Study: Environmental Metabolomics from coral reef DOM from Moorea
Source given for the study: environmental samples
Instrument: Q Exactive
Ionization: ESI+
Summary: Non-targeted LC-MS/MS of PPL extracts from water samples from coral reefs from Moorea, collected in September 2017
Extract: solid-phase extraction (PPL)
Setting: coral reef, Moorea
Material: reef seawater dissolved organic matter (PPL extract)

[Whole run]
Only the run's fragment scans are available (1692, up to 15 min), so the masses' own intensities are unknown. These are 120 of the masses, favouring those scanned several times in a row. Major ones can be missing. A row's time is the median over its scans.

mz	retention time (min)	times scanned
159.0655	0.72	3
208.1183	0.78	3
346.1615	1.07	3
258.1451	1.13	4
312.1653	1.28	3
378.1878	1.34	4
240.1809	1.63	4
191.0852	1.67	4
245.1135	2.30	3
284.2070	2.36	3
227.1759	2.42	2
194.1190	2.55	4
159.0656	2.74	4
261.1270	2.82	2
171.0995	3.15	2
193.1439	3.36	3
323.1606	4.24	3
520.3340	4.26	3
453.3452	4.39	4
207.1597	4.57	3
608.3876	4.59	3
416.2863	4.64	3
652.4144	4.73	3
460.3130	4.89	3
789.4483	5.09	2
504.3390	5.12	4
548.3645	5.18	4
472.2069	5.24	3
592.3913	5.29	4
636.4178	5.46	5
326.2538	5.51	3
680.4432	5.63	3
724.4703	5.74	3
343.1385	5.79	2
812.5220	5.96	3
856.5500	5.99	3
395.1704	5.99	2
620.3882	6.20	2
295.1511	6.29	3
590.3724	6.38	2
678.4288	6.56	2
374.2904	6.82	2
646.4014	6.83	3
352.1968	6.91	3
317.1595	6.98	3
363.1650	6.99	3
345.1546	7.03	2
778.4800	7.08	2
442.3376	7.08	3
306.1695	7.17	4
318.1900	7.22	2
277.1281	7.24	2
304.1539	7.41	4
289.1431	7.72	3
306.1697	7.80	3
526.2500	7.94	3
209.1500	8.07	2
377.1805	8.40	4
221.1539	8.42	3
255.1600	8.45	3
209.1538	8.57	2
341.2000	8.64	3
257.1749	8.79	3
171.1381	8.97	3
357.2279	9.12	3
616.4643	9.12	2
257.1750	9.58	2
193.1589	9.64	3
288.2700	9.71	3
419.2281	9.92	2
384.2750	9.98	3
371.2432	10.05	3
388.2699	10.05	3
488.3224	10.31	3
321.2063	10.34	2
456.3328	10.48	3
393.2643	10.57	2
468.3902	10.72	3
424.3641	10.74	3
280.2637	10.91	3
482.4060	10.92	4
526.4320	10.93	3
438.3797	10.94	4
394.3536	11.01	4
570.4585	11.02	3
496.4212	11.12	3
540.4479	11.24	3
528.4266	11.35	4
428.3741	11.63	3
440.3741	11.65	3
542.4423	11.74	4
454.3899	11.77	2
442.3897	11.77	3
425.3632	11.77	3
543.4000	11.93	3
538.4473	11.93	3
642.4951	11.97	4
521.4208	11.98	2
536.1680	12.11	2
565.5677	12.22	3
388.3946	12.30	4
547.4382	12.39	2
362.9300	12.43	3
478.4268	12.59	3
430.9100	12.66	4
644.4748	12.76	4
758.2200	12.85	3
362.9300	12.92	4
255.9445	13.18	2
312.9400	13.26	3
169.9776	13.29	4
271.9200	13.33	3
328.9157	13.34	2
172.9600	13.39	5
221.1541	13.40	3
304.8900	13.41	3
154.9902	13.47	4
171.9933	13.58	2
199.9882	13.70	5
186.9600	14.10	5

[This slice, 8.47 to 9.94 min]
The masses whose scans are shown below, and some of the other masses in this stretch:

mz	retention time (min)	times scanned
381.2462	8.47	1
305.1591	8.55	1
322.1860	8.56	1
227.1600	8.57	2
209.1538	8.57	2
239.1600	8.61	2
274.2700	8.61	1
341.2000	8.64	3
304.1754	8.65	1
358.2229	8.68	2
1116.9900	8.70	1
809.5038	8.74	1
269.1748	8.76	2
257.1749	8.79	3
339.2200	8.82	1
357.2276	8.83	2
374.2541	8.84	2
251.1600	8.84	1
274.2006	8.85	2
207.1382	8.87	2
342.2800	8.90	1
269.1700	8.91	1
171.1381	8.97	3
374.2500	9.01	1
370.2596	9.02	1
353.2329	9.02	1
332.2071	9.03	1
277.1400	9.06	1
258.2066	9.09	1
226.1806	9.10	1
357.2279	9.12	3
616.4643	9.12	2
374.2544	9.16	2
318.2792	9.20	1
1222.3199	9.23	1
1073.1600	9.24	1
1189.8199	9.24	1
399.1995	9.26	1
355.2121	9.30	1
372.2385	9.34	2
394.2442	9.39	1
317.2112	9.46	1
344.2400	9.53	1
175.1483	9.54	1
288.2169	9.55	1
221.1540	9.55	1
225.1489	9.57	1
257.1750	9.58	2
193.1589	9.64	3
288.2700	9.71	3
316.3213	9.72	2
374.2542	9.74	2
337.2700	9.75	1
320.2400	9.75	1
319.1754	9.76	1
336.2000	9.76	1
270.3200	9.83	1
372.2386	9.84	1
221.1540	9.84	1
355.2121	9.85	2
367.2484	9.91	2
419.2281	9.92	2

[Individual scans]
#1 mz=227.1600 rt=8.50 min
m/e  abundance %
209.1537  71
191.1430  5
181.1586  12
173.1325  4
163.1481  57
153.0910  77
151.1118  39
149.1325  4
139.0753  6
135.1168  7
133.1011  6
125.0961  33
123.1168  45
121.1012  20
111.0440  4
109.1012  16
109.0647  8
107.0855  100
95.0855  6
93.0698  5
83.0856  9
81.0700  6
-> No annotation.

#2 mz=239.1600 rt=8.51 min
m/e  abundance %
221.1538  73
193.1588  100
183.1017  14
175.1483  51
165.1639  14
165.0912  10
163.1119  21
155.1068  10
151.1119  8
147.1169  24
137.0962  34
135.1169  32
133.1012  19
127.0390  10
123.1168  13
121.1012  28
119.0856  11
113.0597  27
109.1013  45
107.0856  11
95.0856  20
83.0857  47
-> By mass alone: 83.0857 C6H11+.

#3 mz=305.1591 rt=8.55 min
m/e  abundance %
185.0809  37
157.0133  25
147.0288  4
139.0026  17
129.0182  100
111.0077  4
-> [M+H]+ of C14H24O7; a weak lead is 5-butoxy-3-butoxycarbonyl-3-hydroxy-5-oxopentanoic acid, CCCCOC(=O)CC(O)(CC(=O)O)C(=O)OCCCC or something close to it. (p = 0.52).
Structure candidates for C14H24O7 [M+H]+, most likely first:
- 19% 5-butoxy-3-butoxycarbonyl-3-hydroxy-5-oxopentanoic acid, CCCCOC(=O)CC(O)(CC(=O)O)C(=O)OCCCC
- 19% 1,3-Dibutyl citrate, CCCCOC(=O)CC(O)(CC(=O)OCCCC)C(=O)O
- 3% CCCCOC(=O)CC(O)(CC(=O)OCC)C(=O)OCC
- 59% not listed

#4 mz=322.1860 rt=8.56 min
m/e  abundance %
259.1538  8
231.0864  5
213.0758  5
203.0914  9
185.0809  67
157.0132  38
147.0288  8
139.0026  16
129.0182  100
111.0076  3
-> Appears at about the same time as scan 3, and together they fit one molecule, C14H24O7, as [M+H]+ there and [M+NH4]+ here. Going by this scan only: Assigned product ions: 259.1538 C13H23O5+, 203.0914 C9H15O5+, 157.0132 C6H5O5+, 147.0288 C5H7O5+, 129.0182 C5H5O4+. [M+NH4]+ of C14H24O7; a weak lead is 1,3-Dibutyl citrate, CCCCOC(=O)CC(O)(CC(=O)OCCCC)C(=O)O or something close to it. (p = 0.51).
Structure candidates for C14H24O7 [M+NH4]+, most likely first:
- 28% 1,3-Dibutyl citrate, CCCCOC(=O)CC(O)(CC(=O)OCCCC)C(=O)O
- 9% 5-butoxy-3-butoxycarbonyl-3-hydroxy-5-oxopentanoic acid, CCCCOC(=O)CC(O)(CC(=O)O)C(=O)OCCCC
- 63% not listed

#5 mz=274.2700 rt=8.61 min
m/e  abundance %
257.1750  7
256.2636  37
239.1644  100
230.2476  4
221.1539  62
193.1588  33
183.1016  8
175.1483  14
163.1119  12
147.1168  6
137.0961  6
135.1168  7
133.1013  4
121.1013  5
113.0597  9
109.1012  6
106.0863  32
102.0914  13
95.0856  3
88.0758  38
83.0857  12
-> Unknown.

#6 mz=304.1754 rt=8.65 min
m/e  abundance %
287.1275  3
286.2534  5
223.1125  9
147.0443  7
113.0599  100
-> Peaks explained: 147.0443 C9H7O2+, 113.0599 C6H9O2+. Tentatively C=C(C)C(=O)OCCOCCOCCOC(=O)C(=C)C (C14H22O6, [M+NH4]+). (p = 0.69).
Structure candidates for C14H22O6 [M+NH4]+, most likely first:
- 69% C=C(C)C(=O)OCCOCCOCCOC(=O)C(=C)C
- 31% not listed

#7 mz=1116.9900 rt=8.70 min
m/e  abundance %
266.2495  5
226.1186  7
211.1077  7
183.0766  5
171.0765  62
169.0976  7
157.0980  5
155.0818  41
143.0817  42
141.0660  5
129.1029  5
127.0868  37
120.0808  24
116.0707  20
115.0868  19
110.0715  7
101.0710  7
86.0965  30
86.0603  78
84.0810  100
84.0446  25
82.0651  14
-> Best ion formula, uncertain: C73H130NO6+. (p = 0.74)

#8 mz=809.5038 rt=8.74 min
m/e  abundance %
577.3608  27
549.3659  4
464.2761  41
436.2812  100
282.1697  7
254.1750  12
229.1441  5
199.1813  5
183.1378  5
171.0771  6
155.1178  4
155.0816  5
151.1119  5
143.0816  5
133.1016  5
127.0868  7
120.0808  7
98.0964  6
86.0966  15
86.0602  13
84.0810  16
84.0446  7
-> By mass alone: 120.0808 C8H10N+, 86.0966 C5H12N+, 86.0602 C4H8NO+, 84.0810 C5H10N+, 84.0446 C4H6NO+. Commonly read as 84.0810 (lysine or pipecolate immonium), though other structures fit.

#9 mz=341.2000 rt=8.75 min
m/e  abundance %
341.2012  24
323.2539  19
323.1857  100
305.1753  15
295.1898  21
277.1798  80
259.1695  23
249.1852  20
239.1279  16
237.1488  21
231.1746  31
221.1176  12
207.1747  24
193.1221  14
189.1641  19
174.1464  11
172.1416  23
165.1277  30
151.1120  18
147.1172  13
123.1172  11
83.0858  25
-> By mass alone: 147.1172 C11H15+, 123.1172 C9H15+, 83.0858 C6H11+.

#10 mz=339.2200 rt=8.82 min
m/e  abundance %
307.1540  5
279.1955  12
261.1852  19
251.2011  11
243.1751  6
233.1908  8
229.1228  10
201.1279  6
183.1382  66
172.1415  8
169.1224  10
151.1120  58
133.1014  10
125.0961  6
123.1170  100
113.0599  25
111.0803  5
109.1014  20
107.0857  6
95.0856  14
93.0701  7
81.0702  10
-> By mass alone: 133.1014 C10H13+, 123.1170 C9H15+, 109.1014 C8H13+, 95.0856 C7H11+, 81.0702 C6H9+.

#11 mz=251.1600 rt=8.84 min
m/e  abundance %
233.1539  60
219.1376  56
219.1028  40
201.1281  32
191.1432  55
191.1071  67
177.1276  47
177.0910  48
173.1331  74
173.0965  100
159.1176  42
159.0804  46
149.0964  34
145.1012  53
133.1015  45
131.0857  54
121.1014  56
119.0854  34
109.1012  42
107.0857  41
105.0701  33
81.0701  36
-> By mass alone: 173.1331 C13H17+, 159.1176 C12H15+, 133.1015 C10H13+, 109.1012 C8H13+, 81.0701 C6H9+.

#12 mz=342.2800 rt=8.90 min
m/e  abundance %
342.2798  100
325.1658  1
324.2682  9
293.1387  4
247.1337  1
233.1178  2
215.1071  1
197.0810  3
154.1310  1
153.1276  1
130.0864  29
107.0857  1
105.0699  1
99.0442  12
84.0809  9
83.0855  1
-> Losses from the precursor: H2O to 324.2682. By mass alone: 84.0809 C5H10N+. Commonly read as 84.0809 (lysine or pipecolate immonium), though other structures fit.

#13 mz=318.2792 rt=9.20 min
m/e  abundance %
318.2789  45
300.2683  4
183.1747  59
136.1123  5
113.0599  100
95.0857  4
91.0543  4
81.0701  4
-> Best ion formula, uncertain: C21H36NO+.

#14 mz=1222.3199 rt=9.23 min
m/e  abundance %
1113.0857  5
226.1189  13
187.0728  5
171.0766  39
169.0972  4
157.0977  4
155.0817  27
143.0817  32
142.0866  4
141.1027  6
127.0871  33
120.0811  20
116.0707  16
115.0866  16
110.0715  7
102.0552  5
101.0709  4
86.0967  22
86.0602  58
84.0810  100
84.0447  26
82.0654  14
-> By mass alone: 143.0817 C6H11N2O2+, 127.0871 C6H11N2O+, 86.0602 C4H8NO+, 84.0810 C5H10N+, 84.0447 C4H6NO+. Commonly read as 84.0810 (lysine or pipecolate immonium), 84.0447 (glutamate or glutamine fragment), though other structures fit.

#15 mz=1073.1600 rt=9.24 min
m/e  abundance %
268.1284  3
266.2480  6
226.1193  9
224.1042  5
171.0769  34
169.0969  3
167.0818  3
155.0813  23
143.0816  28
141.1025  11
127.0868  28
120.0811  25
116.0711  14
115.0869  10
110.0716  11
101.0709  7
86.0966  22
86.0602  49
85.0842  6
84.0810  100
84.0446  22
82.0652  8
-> By mass alone: 143.0816 C6H11N2O2+, 120.0811 C8H10N+, 86.0602 C4H8NO+, 84.0810 C5H10N+, 84.0446 C4H6NO+. Commonly read as 120.0811 (phenylalanine immonium), 84.0810 (lysine or pipecolate immonium), 84.0446 (glutamate or glutamine fragment), though other structures fit.

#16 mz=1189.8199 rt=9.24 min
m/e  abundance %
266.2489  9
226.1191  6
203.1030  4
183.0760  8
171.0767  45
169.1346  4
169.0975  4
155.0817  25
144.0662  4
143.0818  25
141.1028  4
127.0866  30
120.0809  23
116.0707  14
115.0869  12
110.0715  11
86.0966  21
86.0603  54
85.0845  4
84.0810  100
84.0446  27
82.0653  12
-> By mass alone: 120.0809 C8H10N+, 86.0966 C5H12N+, 86.0603 C4H8NO+, 84.0810 C5H10N+, 84.0446 C4H6NO+. Commonly read as 120.0809 (phenylalanine immonium), 86.0966 (leucine or isoleucine immonium), 84.0810 (lysine or pipecolate immonium), though other structures fit.

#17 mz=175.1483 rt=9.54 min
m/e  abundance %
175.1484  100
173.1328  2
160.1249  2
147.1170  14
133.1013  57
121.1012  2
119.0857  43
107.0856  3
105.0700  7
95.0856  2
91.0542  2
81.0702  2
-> Ion formula C13H19+; adduct and structure open. (p = 1.00).
Structure candidates for C13H20O [M+H-H2O]+, most likely first:
- 12% 2,5,5-trimethyl-1,3,6,7-tetrahydronaphthalen-2-ol, CC1(O)CC=C2C(=CCCC2(C)C)C1
- 3% CC1=CC2=CC(O)CC(C)(C)C2CC1 (in silico)
- 85% not listed

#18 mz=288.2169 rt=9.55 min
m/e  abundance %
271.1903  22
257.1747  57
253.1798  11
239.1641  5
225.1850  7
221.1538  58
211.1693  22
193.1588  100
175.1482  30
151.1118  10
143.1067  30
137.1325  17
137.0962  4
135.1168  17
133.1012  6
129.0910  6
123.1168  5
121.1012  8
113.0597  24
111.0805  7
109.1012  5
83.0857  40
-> Fragments: 221.1538 C14H21O2+, 193.1588 C13H21O+. Ion formula C15H30NO4+; adduct and structure open. (p = 1.00)

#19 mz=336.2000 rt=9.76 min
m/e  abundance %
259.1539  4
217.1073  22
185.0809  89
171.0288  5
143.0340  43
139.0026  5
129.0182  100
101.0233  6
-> Fragments: 217.1073 C10H17O5+, 143.0340 C6H7O4+, 129.0182 C5H5O4+, 101.0233 C4H5O3+. Ion C15H30NO7+, likely [M+NH4]+ of C15H26O7; structure open. (p = 1.00). Likely class: Carboxylic acids and derivatives.
Structure candidates for C15H26O7 [M+NH4]+, most likely first:
- 8% CCCCOC(=O)CC(O)(CC(=O)OCCCC)C(=O)OC (in silico)
- 4% CCCCOC(=O)CC(O)(CC(=O)OC)C(=O)OCCCC (in silico)
- 88% not listed

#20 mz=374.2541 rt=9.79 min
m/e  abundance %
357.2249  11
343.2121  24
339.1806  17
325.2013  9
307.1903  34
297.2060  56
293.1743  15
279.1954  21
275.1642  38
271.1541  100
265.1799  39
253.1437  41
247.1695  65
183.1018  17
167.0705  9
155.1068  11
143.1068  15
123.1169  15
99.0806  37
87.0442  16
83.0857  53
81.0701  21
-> Ion C19H36NO6+, likely [M+NH4]+ of C19H32O6; structure open. (p = 0.95)

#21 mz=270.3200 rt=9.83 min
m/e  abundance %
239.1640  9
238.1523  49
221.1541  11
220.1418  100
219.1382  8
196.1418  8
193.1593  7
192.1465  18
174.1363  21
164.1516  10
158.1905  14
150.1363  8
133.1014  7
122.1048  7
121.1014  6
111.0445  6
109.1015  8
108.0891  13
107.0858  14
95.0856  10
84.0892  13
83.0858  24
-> Unassigned.

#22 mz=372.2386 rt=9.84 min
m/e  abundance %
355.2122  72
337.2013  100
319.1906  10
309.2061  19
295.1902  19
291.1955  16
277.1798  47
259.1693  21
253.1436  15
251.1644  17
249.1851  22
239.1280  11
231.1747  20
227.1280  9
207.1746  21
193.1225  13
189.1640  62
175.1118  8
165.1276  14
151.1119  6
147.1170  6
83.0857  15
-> Ion C19H34NO6+, likely [M+NH4]+ of C19H30O6; structure open. (p = 0.99)

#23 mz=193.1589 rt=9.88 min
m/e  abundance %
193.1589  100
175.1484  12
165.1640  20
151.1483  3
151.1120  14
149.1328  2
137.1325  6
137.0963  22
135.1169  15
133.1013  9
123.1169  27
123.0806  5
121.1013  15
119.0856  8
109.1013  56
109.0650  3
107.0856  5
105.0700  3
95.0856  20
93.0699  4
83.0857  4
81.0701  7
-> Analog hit: 3-(2-methylpropyl)-3a,4,5,6-tetrahydro-2-benzofuran-1(3h)-one | CC(C)CC1OC(=O)C2=CCCCC21 | [M+H-H2O]+ | delta +16.0313 | +CH4. 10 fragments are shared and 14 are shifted. Ion formula C13H21O+. The formula is firmer than the structure.

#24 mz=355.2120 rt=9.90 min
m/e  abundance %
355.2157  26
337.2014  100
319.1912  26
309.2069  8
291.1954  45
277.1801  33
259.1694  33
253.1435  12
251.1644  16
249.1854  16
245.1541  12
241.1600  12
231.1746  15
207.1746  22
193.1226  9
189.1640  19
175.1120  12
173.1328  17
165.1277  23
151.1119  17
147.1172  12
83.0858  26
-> Comes out with scan 22, and together they fit one molecule, C19H30O6, as [M+NH4]+ there and [M+H]+ here. That would make the ion C19H31O6+.

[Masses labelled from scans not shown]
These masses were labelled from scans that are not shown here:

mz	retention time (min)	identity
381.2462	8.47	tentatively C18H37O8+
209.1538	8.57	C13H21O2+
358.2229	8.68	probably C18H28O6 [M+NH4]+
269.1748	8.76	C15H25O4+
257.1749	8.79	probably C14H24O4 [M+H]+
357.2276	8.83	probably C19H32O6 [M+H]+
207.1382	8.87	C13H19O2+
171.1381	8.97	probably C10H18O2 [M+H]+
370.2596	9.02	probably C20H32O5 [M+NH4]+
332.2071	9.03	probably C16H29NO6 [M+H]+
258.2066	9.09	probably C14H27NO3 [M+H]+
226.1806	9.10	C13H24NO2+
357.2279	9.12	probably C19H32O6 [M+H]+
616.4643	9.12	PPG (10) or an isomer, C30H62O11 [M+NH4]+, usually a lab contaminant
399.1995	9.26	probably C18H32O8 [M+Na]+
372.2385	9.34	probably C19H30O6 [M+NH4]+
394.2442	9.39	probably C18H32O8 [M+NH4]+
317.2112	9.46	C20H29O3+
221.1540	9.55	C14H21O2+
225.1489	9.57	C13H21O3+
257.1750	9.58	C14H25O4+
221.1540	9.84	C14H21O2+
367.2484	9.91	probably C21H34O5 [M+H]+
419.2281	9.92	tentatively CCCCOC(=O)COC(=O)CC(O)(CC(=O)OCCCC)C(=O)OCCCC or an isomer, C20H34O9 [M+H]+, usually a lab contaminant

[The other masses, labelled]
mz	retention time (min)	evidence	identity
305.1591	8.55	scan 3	tentatively 5-butoxy-3-butoxycarbonyl-3-hydroxy-5-oxopentanoic acid or an isomer, C14H24O7 [M+H]+
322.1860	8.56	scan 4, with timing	tentatively 1,3-Dibutyl citrate or an isomer, C14H24O7 [M+NH4]+, usually a lab contaminant, though it may just be [M+NH4]+ of the molecule that gives 305.1591 (C14H24O7)
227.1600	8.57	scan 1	unassigned
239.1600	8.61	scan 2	unassigned
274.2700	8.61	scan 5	unassigned
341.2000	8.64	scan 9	unassigned
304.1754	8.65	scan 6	tentatively C=C(C)C(=O)OCCOCCOCCOC(=O)C(=C)C, C14H22O6 [M+NH4]+, usually a lab contaminant
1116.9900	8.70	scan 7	tentatively C73H130NO6+
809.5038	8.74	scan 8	unassigned
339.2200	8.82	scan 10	unassigned
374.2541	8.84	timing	probably [M+NH4]+ of the molecule that gives 357.2276 (C19H32O6)
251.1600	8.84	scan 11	unassigned
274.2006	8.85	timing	probably [M+NH4]+ of the molecule that gives 257.1749 (C14H24O4)
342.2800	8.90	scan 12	unassigned
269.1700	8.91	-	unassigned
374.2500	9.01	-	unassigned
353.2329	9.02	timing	probably [M+H]+ of the molecule that gives 370.2596 (C20H32O5)
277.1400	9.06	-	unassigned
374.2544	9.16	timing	probably [M+NH4]+ of the molecule that gives 357.2279 (C19H32O6)
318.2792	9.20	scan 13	tentatively C21H36NO+
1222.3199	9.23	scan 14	unassigned
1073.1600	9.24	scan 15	unassigned
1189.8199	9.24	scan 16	unassigned
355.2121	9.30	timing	probably [M+H]+ of the molecule that gives 372.2385 (C19H30O6)
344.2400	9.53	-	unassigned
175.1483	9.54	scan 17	C13H19+
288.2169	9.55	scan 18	C15H30NO4+
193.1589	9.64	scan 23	C13H21O+
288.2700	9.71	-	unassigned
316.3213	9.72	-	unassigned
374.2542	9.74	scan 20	probably C19H32O6 [M+NH4]+
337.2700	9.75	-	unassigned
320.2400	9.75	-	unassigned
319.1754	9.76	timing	probably [M+H]+ of the molecule that gives 336.2000 (C15H26O7)
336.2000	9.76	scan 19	probably C15H26O7 [M+NH4]+
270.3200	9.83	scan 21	unassigned
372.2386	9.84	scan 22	probably C19H30O6 [M+NH4]+
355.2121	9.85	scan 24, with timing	probably [M+H]+ of the molecule that gives 372.2386 (C19H30O6)

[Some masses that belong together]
- At 8.79 min, 2 masses probably come from one molecule, C14H24O4: 257.1749 [M+H]+ and 274.2006 [M+NH4]+.
- At 8.83 min, 2 masses probably come from one molecule, C19H32O6: 357.2276 [M+H]+ and 374.2541 [M+NH4]+.
- At 9.02 min, 2 masses probably come from one molecule, C20H32O5: 370.2596 [M+NH4]+ and 353.2329 [M+H]+.
- At 9.12 min, 2 masses probably come from one molecule, C19H32O6: 357.2279 [M+H]+ and 374.2544 [M+NH4]+.
- At 9.34 min, 2 masses probably come from one molecule, C19H30O6: 372.2385 [M+NH4]+ and 355.2121 [M+H]+.
- At 9.76 min, 2 masses probably come from one molecule, C15H26O7: 336.2000 [M+NH4]+ and 319.1754 [M+H]+.
- At 9.84 min, 2 masses probably come from one molecule, C19H30O6: 372.2386 [M+NH4]+ and 355.2121 [M+H]+.